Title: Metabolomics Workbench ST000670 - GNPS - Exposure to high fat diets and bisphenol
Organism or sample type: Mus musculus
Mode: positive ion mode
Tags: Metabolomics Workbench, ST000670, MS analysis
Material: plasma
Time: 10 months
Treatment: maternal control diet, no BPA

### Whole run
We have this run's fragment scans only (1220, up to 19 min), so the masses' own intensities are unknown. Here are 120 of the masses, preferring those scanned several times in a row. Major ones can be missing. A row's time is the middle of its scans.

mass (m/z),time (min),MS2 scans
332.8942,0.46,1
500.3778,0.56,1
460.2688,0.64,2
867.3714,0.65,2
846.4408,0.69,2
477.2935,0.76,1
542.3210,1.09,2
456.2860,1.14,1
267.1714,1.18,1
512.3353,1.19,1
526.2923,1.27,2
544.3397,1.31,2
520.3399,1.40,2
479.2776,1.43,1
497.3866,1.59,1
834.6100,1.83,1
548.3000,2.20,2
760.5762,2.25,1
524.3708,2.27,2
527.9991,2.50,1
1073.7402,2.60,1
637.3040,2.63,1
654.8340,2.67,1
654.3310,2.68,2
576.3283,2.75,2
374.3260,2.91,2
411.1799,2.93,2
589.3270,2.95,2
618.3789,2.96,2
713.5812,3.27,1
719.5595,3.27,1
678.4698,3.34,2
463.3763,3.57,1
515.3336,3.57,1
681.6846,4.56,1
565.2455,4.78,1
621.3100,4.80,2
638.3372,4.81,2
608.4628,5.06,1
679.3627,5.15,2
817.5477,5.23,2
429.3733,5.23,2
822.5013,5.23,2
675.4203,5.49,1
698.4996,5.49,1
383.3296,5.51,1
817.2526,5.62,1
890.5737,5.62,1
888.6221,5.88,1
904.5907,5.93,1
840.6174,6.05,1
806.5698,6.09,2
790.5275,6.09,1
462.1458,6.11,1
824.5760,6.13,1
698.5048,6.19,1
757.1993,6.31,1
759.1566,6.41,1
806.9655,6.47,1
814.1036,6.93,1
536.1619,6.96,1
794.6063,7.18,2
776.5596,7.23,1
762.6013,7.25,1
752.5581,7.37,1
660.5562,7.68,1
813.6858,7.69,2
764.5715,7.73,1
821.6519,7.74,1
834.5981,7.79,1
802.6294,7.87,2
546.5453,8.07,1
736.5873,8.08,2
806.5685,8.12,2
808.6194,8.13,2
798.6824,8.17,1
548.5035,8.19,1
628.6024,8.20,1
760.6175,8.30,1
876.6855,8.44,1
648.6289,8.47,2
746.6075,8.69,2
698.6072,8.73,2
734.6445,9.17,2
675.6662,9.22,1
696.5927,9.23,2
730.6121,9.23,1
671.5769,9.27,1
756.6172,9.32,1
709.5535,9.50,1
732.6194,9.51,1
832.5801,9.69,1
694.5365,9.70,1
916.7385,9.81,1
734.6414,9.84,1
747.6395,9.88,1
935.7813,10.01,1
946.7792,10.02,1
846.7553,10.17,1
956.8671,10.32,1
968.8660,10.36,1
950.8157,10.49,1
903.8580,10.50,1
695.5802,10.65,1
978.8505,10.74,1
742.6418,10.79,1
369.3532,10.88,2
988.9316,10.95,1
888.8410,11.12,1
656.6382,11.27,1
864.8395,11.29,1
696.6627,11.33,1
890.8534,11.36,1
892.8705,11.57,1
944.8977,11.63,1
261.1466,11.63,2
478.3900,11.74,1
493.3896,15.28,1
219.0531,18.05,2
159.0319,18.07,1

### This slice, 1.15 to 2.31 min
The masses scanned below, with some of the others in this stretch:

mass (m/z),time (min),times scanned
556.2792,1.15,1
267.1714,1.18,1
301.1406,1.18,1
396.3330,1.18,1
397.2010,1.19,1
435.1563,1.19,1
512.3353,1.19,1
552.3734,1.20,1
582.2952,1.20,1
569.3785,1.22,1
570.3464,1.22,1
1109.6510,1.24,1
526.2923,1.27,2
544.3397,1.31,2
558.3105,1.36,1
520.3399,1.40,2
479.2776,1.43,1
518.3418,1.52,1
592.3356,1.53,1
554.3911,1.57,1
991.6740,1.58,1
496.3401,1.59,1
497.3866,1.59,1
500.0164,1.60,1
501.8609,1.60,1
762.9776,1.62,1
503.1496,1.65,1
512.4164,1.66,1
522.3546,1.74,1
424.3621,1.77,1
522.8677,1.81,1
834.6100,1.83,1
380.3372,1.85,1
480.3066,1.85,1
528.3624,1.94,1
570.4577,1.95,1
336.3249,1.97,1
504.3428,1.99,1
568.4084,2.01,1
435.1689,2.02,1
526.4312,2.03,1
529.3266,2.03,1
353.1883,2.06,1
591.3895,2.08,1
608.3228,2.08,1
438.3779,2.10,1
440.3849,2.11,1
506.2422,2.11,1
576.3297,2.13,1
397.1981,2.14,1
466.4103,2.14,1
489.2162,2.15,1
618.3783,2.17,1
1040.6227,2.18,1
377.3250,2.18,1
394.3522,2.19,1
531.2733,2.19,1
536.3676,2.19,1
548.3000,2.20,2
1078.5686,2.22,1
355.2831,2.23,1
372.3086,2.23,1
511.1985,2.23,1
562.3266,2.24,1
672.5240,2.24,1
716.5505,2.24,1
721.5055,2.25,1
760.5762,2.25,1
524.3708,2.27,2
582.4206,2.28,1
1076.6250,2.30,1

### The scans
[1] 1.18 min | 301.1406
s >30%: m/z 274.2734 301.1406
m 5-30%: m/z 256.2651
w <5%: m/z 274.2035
Ion formula C16H22NaO4+; adduct and structure open. This scan alone may not settle the call. Much of the strong signal is not assigned to this ion.

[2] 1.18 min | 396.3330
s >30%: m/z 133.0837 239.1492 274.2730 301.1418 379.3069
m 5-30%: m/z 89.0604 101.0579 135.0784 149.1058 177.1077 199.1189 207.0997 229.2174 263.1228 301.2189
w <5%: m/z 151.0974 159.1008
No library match. Formula: undetermined. Precursor loses NH3 to 379.3069. By mass alone: 89.0604 C4H9O2+. Often a marker: 89.0604 (polyethylene glycol unit); isomers are possible.

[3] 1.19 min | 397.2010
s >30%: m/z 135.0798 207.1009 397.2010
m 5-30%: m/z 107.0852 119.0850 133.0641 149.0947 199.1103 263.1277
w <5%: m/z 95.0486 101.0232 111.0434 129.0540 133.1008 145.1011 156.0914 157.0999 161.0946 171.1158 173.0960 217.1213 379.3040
Ion formula probably C24H29O5+. Estimated probability 0.58.
Peak formulas, by exact mass:
- 397.2010 C24H29O5+ precursor
- 263.1277 C15H19O4+
- 217.1213 C14H17O2+
- 207.1009 C12H15O3+
- 199.1103 C14H15O+
- 173.0960 C12H13O+
- 171.1158 C13H15+
- 145.1011 C11H13+
- 135.0798 C9H11O+
- 133.1008 C10H13+
- 133.0641 C9H9O+
- 129.0540 C6H9O3+
- 119.0850 C9H11+
- 111.0434 C6H7O2+
- 107.0852 C8H11+
- 101.0232 C4H5O3+
- 95.0486 C6H7O+
Chance of each structure for C24H30O6 [M+H-H2O]+:
- Dimethyldibenzylidene sorbitol, Cc1ccc(C2OC3COC(c4ccc(C)c(C)c4)OC3C(C(O)CO)O2)cc1C 10%
- Cc1cc(C)cc(C2OC3COC(c4cc(C)cc(C)c4)OC3C(C(O)CO)O2)c1 3%
- not listed 87%

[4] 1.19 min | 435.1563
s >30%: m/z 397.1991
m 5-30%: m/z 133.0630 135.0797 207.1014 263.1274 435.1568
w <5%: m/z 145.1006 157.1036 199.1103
Ion formula probably C22H28O7P+. Possibly formed in the source. Much of the strong signal is not assigned to this ion.

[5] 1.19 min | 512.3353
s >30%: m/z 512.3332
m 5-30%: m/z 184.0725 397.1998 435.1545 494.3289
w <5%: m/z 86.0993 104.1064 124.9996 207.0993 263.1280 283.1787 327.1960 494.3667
Tentatively the lipid LPC 16:0;O (C24H50NO8P, [M+H]+). Estimated probability 0.63.
Peak formulas, by exact mass:
- 512.3332 C24H51NO8P+ precursor
- 397.1998 C17H34O8P+
- 263.1280 C15H19O4+
- 184.0725 C5H15NO4P+
- 124.9996 C2H6O4P+
- 104.1064 C5H14NO+

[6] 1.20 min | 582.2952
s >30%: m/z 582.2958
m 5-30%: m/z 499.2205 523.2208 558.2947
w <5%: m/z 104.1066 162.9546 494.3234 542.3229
Ion formula probably C28H50KNO7P+. This ion alone may not settle the call. Estimated probability 0.53.
Peak formulas, by exact mass:
- 582.2958 C28H50KNO7P+ precursor
- 542.3229 C28H49NO7P+ loss of HK
- 523.2208 C25H41KO7P+ loss of C3H9N
- 499.2205 C23H41KO7P+ loss of C5H9N
- 162.9546 C2H5KO4P+
- 104.1066 C5H14NO+

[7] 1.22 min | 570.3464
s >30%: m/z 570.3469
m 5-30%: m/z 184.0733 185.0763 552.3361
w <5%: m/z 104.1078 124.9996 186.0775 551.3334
Tentatively the lipid LPC 22:6 (C30H50NO7P, [M+H]+). What was isolated is the M+2 isotope of that ion. Estimated probability 0.67.

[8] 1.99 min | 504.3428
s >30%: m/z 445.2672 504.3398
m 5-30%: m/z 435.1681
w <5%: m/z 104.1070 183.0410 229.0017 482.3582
Ion formula probably C24H52NNaO6P+. Estimated probability 0.55. Class: Glycerophospholipids.
Peak formulas, by exact mass:
- 504.3398 C24H52NNaO6P+ precursor
- 445.2672 C21H43NaO6P+ loss of C3H9N
- 104.1070 C5H14NO+

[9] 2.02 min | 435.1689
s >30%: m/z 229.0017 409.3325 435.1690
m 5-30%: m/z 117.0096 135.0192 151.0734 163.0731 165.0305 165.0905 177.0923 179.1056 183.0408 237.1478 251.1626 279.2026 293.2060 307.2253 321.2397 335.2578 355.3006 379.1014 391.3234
Ion formula probably C19H33O7P2+. This scan alone may not settle the call.

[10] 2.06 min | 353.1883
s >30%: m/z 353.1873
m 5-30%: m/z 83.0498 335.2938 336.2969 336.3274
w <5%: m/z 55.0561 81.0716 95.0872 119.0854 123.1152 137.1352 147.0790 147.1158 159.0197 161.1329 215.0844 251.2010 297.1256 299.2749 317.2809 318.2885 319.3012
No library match. Formula: undetermined. By mass alone: 161.1329 C12H17+, 119.0854 C9H11+, 83.0498 C5H7O+.

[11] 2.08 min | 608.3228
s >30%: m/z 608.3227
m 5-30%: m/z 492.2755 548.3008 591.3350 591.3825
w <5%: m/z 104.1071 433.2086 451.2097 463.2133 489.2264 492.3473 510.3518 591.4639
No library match. Formula: undetermined. Precursor loses C2H4O2 to 548.3008. By mass alone: 104.1071 C5H14NO+.

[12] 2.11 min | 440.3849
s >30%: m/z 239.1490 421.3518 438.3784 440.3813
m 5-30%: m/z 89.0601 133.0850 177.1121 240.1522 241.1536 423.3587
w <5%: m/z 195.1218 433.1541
Ion formula probably C23H52NO6+. What was isolated is the M+2 isotope of that ion. Estimated probability 0.73.

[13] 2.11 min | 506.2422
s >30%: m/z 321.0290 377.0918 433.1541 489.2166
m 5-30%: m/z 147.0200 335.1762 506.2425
Ion C23H42NO7P2+, likely [M+NH4]+ of C23H38O7P2; structure open. Estimated probability 0.81.
Peak formulas, by exact mass:
- 506.2425 C23H42NO7P2+ precursor
- 489.2166 C23H39O7P2+ loss of NH3
- 433.1541 C19H31O7P2+ loss of C4H11N
- 377.0918 C15H23O7P2+
- 321.0290 C11H15O7P2+
- 147.0200 C5H8O3P+
Chance of each structure for C23H38O7P2 [M+NH4]+:
- CC(C)(C)c1cc(C(C)(C)C)c(OP2OCC3(CO2)COP(=O)(O)OC3)c(C(C)(C)C)c1 (in silico) 18%
- not listed 82%

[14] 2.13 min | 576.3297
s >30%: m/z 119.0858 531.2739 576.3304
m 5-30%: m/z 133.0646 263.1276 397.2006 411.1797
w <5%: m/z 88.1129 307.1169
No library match. Ranked ion formulas (unconfirmed): C28H51NO9P+ 0.36. Precursor loses C2H7N to 531.2739. By mass alone: 119.0858 C9H11+, 88.1129 C5H14N+.

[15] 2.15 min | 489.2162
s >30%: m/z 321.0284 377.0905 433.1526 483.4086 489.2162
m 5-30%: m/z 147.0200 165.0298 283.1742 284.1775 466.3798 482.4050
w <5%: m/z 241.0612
Appears at about the same time as scan 13, and the two masses fit one molecule, C23H38O7P2, as [M+NH4]+ there and [M+H]+ here. That would make the ion C23H39O7P2+.
Peak formulas, by exact mass:
- 489.2162 C23H39O7P2+ precursor
- 433.1526 C19H31O7P2+ loss of C4H8
- 377.0905 C15H23O7P2+
- 321.0284 C11H15O7P2+
- 241.0612 C11H14O4P+
- 147.0200 C5H8O3P+

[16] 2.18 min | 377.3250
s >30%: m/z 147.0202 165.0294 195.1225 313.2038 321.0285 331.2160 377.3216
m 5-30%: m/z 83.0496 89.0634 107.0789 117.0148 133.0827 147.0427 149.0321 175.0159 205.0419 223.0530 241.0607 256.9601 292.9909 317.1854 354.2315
Ion C21H45O5+, likely [M+H]+ of C21H44O5; structure open.

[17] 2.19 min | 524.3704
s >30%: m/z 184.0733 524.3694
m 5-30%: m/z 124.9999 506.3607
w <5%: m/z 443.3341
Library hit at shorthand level: LPC 18:0 | C26H54NO7P | [M+H]+. The spectrum gives chain length, not branching or attachment site. Belongs to lysophosphatidylcholine.
Peak formulas, by exact mass:
- 524.3694 C26H55NO7P+ precursor
- 506.3607 C26H53NO6P+ loss of H2O
- 184.0733 C5H15NO4P+

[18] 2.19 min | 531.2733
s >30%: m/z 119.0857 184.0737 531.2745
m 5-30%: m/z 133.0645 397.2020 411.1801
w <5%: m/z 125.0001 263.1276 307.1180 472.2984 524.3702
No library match. Ranked ion formulas (unconfirmed): C26H44O9P+ 0.35. By mass alone: 119.0857 C9H11+.

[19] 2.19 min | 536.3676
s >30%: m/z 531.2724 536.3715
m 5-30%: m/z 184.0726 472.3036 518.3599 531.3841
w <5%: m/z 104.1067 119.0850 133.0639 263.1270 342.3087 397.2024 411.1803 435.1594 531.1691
Ion formula C27H55NO7P+; adduct and structure open.

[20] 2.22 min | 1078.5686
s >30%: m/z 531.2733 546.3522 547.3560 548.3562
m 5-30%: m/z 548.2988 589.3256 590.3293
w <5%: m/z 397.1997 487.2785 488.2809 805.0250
Ion formula probably C66H80NO12+. This ion alone may not settle the call. Much of the strong signal is not assigned to this ion.

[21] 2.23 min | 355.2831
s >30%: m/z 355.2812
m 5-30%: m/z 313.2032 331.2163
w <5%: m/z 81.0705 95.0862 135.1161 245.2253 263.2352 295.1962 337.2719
Ion formula C19H40NaO4+; adduct and structure open. This ion alone may not settle the call.

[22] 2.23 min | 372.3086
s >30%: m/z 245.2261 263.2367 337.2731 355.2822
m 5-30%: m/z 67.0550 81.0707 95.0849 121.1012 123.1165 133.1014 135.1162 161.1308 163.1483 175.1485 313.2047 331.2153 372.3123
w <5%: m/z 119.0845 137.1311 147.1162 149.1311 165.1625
Lipid MG 18:2 (C21H38O4, [M+NH4]+); chains and positions are not fixed. Estimated probability 0.95.
Peak formulas, by exact mass:
- 372.3123 C21H42NO4+ precursor
- 355.2822 C21H39O4+ loss of NH3
- 337.2731 C21H37O3+ loss of H2O + NH3
- 263.2367 C18H31O+
- 245.2261 C18H29+
- 175.1485 C13H19+
- 165.1625 C12H21+
- 163.1483 C12H19+
- 147.1162 C11H15+
- 135.1162 C10H15+
- 133.1014 C10H13+
- 123.1165 C9H15+
- 121.1012 C9H13+
- 119.0845 C9H11+
- 95.0849 C7H11+
- 81.0707 C6H9+
- 67.0550 C5H7+

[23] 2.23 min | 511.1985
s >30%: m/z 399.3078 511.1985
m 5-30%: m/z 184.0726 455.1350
Ion formula probably C23H38NaO7P2+. This ion alone may not settle the call.

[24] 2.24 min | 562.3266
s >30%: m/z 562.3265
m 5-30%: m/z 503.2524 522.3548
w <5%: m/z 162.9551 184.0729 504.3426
Appears at about the same time as scan 17, and the two masses fit one molecule, C26H54NO7P, as [M+H]+ there and [M+K]+ here. Probably LPC 18:0 or its isomer PC O-18:0, C26H54NO7P, as [M+K]+. This ion alone may not settle the call. Estimated probability 0.72.
Peak formulas, by exact mass:
- 562.3265 C26H54KNO7P+ precursor
- 522.3548 C26H53NO7P+ loss of HK
- 504.3426 C26H51NO6P+
- 503.2524 C23H45KO7P+ loss of C3H9N
- 162.9551 C2H5KO4P+

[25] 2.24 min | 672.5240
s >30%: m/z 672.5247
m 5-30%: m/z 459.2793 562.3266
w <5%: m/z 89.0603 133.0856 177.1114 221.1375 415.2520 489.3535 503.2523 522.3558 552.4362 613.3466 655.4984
Ion C34H74NO11+, likely [M+NH4]+ of C34H70O11; structure open. Estimated probability 0.80.
Peak formulas, by exact mass:
- 672.5247 C34H74NO11+ precursor
- 655.4984 C34H71O11+ loss of NH3
- 459.2793 C20H43O11+
- 415.2520 C18H39O10+
- 221.1375 C10H21O5+
- 177.1114 C8H17O4+
- 133.0856 C6H13O3+
- 89.0603 C4H9O2+
Chance of each structure for C34H70O11 [M+NH4]+:
- CCCCCCCCCCCCCCOCCOCCOCCOCCOCCOCCOCCOCCOCCOCCO 35%
- CCCCCCCCCCCCC(C)OCCOCCOCCOCCOCCOCCOCCOCCOCCOCCO (in silico) 5%
- not listed 60%

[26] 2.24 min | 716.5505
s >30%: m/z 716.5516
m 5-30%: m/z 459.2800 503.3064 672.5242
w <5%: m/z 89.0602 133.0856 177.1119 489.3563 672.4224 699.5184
Ion formula probably C36H78NO12+. Estimated probability 0.61.
Peak formulas, by exact mass:
- 716.5516 C36H78NO12+ precursor
- 503.3064 C22H47O12+
- 459.2800 C20H43O11+
- 177.1119 C8H17O4+
- 133.0856 C6H13O3+
- 89.0602 C4H9O2+

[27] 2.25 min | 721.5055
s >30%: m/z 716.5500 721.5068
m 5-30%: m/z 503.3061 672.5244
Ion formula probably C36H74NaO12+. This ion alone may not settle the call.

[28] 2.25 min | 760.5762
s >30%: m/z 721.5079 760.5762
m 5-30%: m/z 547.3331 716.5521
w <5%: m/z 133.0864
Ion formula probably C38H82NO13+. This scan alone may not settle the call.

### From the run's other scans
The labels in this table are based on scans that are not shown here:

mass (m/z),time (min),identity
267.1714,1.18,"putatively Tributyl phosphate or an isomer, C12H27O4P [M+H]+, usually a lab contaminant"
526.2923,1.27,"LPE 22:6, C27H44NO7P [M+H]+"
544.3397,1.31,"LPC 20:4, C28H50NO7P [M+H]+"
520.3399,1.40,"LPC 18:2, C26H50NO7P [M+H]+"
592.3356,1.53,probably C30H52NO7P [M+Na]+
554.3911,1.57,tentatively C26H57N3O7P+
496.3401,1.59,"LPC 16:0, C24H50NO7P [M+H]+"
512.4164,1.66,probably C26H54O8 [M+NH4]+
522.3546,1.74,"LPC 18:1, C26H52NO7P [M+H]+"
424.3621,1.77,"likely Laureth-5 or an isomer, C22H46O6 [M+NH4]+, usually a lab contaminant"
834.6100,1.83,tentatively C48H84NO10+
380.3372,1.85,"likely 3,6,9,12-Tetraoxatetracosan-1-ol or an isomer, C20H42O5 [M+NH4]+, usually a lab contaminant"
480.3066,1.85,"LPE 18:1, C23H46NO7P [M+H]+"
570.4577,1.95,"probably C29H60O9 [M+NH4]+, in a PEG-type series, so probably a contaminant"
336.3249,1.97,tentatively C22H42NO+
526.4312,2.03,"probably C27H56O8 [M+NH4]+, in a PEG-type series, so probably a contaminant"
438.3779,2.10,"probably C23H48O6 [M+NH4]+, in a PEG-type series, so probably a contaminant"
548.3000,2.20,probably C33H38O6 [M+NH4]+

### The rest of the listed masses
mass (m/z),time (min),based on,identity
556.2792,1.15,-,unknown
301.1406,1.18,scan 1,probably C16H22NaO4+ (the spectrum may be mixed)
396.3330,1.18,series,"probably a PEG-type polymer or detergent, in a series with steps of C2H4O"
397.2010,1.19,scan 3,tentatively C24H29O5+
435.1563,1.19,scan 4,tentatively C22H28O7P+ (the spectrum may be mixed)
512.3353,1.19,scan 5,"tentatively LPC 16:0;O, C24H50NO8P [M+H]+"
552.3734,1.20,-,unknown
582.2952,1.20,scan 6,tentatively C28H50KNO7P+
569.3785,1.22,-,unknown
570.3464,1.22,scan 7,perhaps an isotope peak of C30H51NO7P+
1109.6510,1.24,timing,probably [2M+Na]+ of the molecule that gives 544.3397 (LPC 20:4)
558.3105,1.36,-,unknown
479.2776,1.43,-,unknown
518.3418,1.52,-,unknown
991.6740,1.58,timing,probably [2M+H]+ of the molecule that gives 496.3401 (LPC 16:0)
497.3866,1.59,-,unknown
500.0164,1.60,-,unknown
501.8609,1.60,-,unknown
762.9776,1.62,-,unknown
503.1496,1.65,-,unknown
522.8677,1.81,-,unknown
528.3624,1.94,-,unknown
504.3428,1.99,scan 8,tentatively C24H52NNaO6P+
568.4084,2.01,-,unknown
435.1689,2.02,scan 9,tentatively C19H33O7P2+
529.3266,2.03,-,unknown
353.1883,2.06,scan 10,unknown
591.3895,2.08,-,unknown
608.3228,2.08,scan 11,unknown
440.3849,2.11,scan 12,perhaps an isotope peak of C23H52NO6+
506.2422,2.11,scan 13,probably C23H38O7P2 [M+NH4]+
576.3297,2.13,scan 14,unknown
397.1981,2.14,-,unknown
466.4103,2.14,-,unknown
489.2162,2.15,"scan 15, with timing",probably [M+H]+ of the molecule that gives 506.2422 (C23H38O7P2)
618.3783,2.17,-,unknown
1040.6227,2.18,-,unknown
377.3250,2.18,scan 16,probably C21H44O5 [M+H]+
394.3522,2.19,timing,probably [M+NH4]+ of the molecule that gives 377.3250 (C21H44O5)
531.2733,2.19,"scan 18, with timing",probably [M+H]+ of the molecule that gives 548.3000 (C33H38O6)
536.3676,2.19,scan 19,probably C27H55NO7P+
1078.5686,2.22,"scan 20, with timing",probably [2M+NH4]+ of the molecule that gives 548.3000 (C33H38O6)
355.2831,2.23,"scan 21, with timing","probably C19H40NaO4+, though it may just be [M+H]+ of the molecule that gives 372.3086 (MG 18:2)"
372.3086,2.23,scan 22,"MG 18:2, C21H38O4 [M+NH4]+"
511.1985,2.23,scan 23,tentatively C23H38NaO7P2+
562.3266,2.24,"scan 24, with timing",probably [M+K]+ of the molecule that gives 524.3708 (putatively LPC 18:0)
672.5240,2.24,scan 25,probably C34H70O11 [M+NH4]+
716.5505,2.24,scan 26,tentatively C36H78NO12+
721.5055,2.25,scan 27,tentatively C36H74NaO12+
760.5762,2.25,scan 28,tentatively C38H82NO13+
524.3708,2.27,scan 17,"putatively LPC 18:0, C26H54NO7P [M+H]+"
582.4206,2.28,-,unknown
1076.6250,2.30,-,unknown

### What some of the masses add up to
- At 1.31 min, 2 masses probably come from one molecule, LPC 20:4 (C28H50NO7P): 544.3397 [M+H]+ and 1109.6510 [2M+Na]+.
- At 1.59 min, 2 masses probably come from one molecule, LPC 16:0 (C24H50NO7P): 496.3401 [M+H]+ and 991.6740 [2M+H]+.
- At 2.11 min, 2 masses probably come from one molecule, C23H38O7P2: 506.2422 [M+NH4]+ and 489.2162 [M+H]+.
- At 2.18 min, 2 masses probably come from one molecule, C21H44O5: 377.3250 [M+H]+ and 394.3522 [M+NH4]+.
- At 2.20 min, 3 masses probably come from one molecule, C33H38O6: 548.3000 [M+NH4]+, 531.2733 [M+H]+ and 1078.5686 [2M+NH4]+.
- At 2.27 min, 2 masses probably come from one molecule, putatively LPC 18:0 (C26H54NO7P): 524.3708 [M+H]+ and 562.3266 [M+K]+.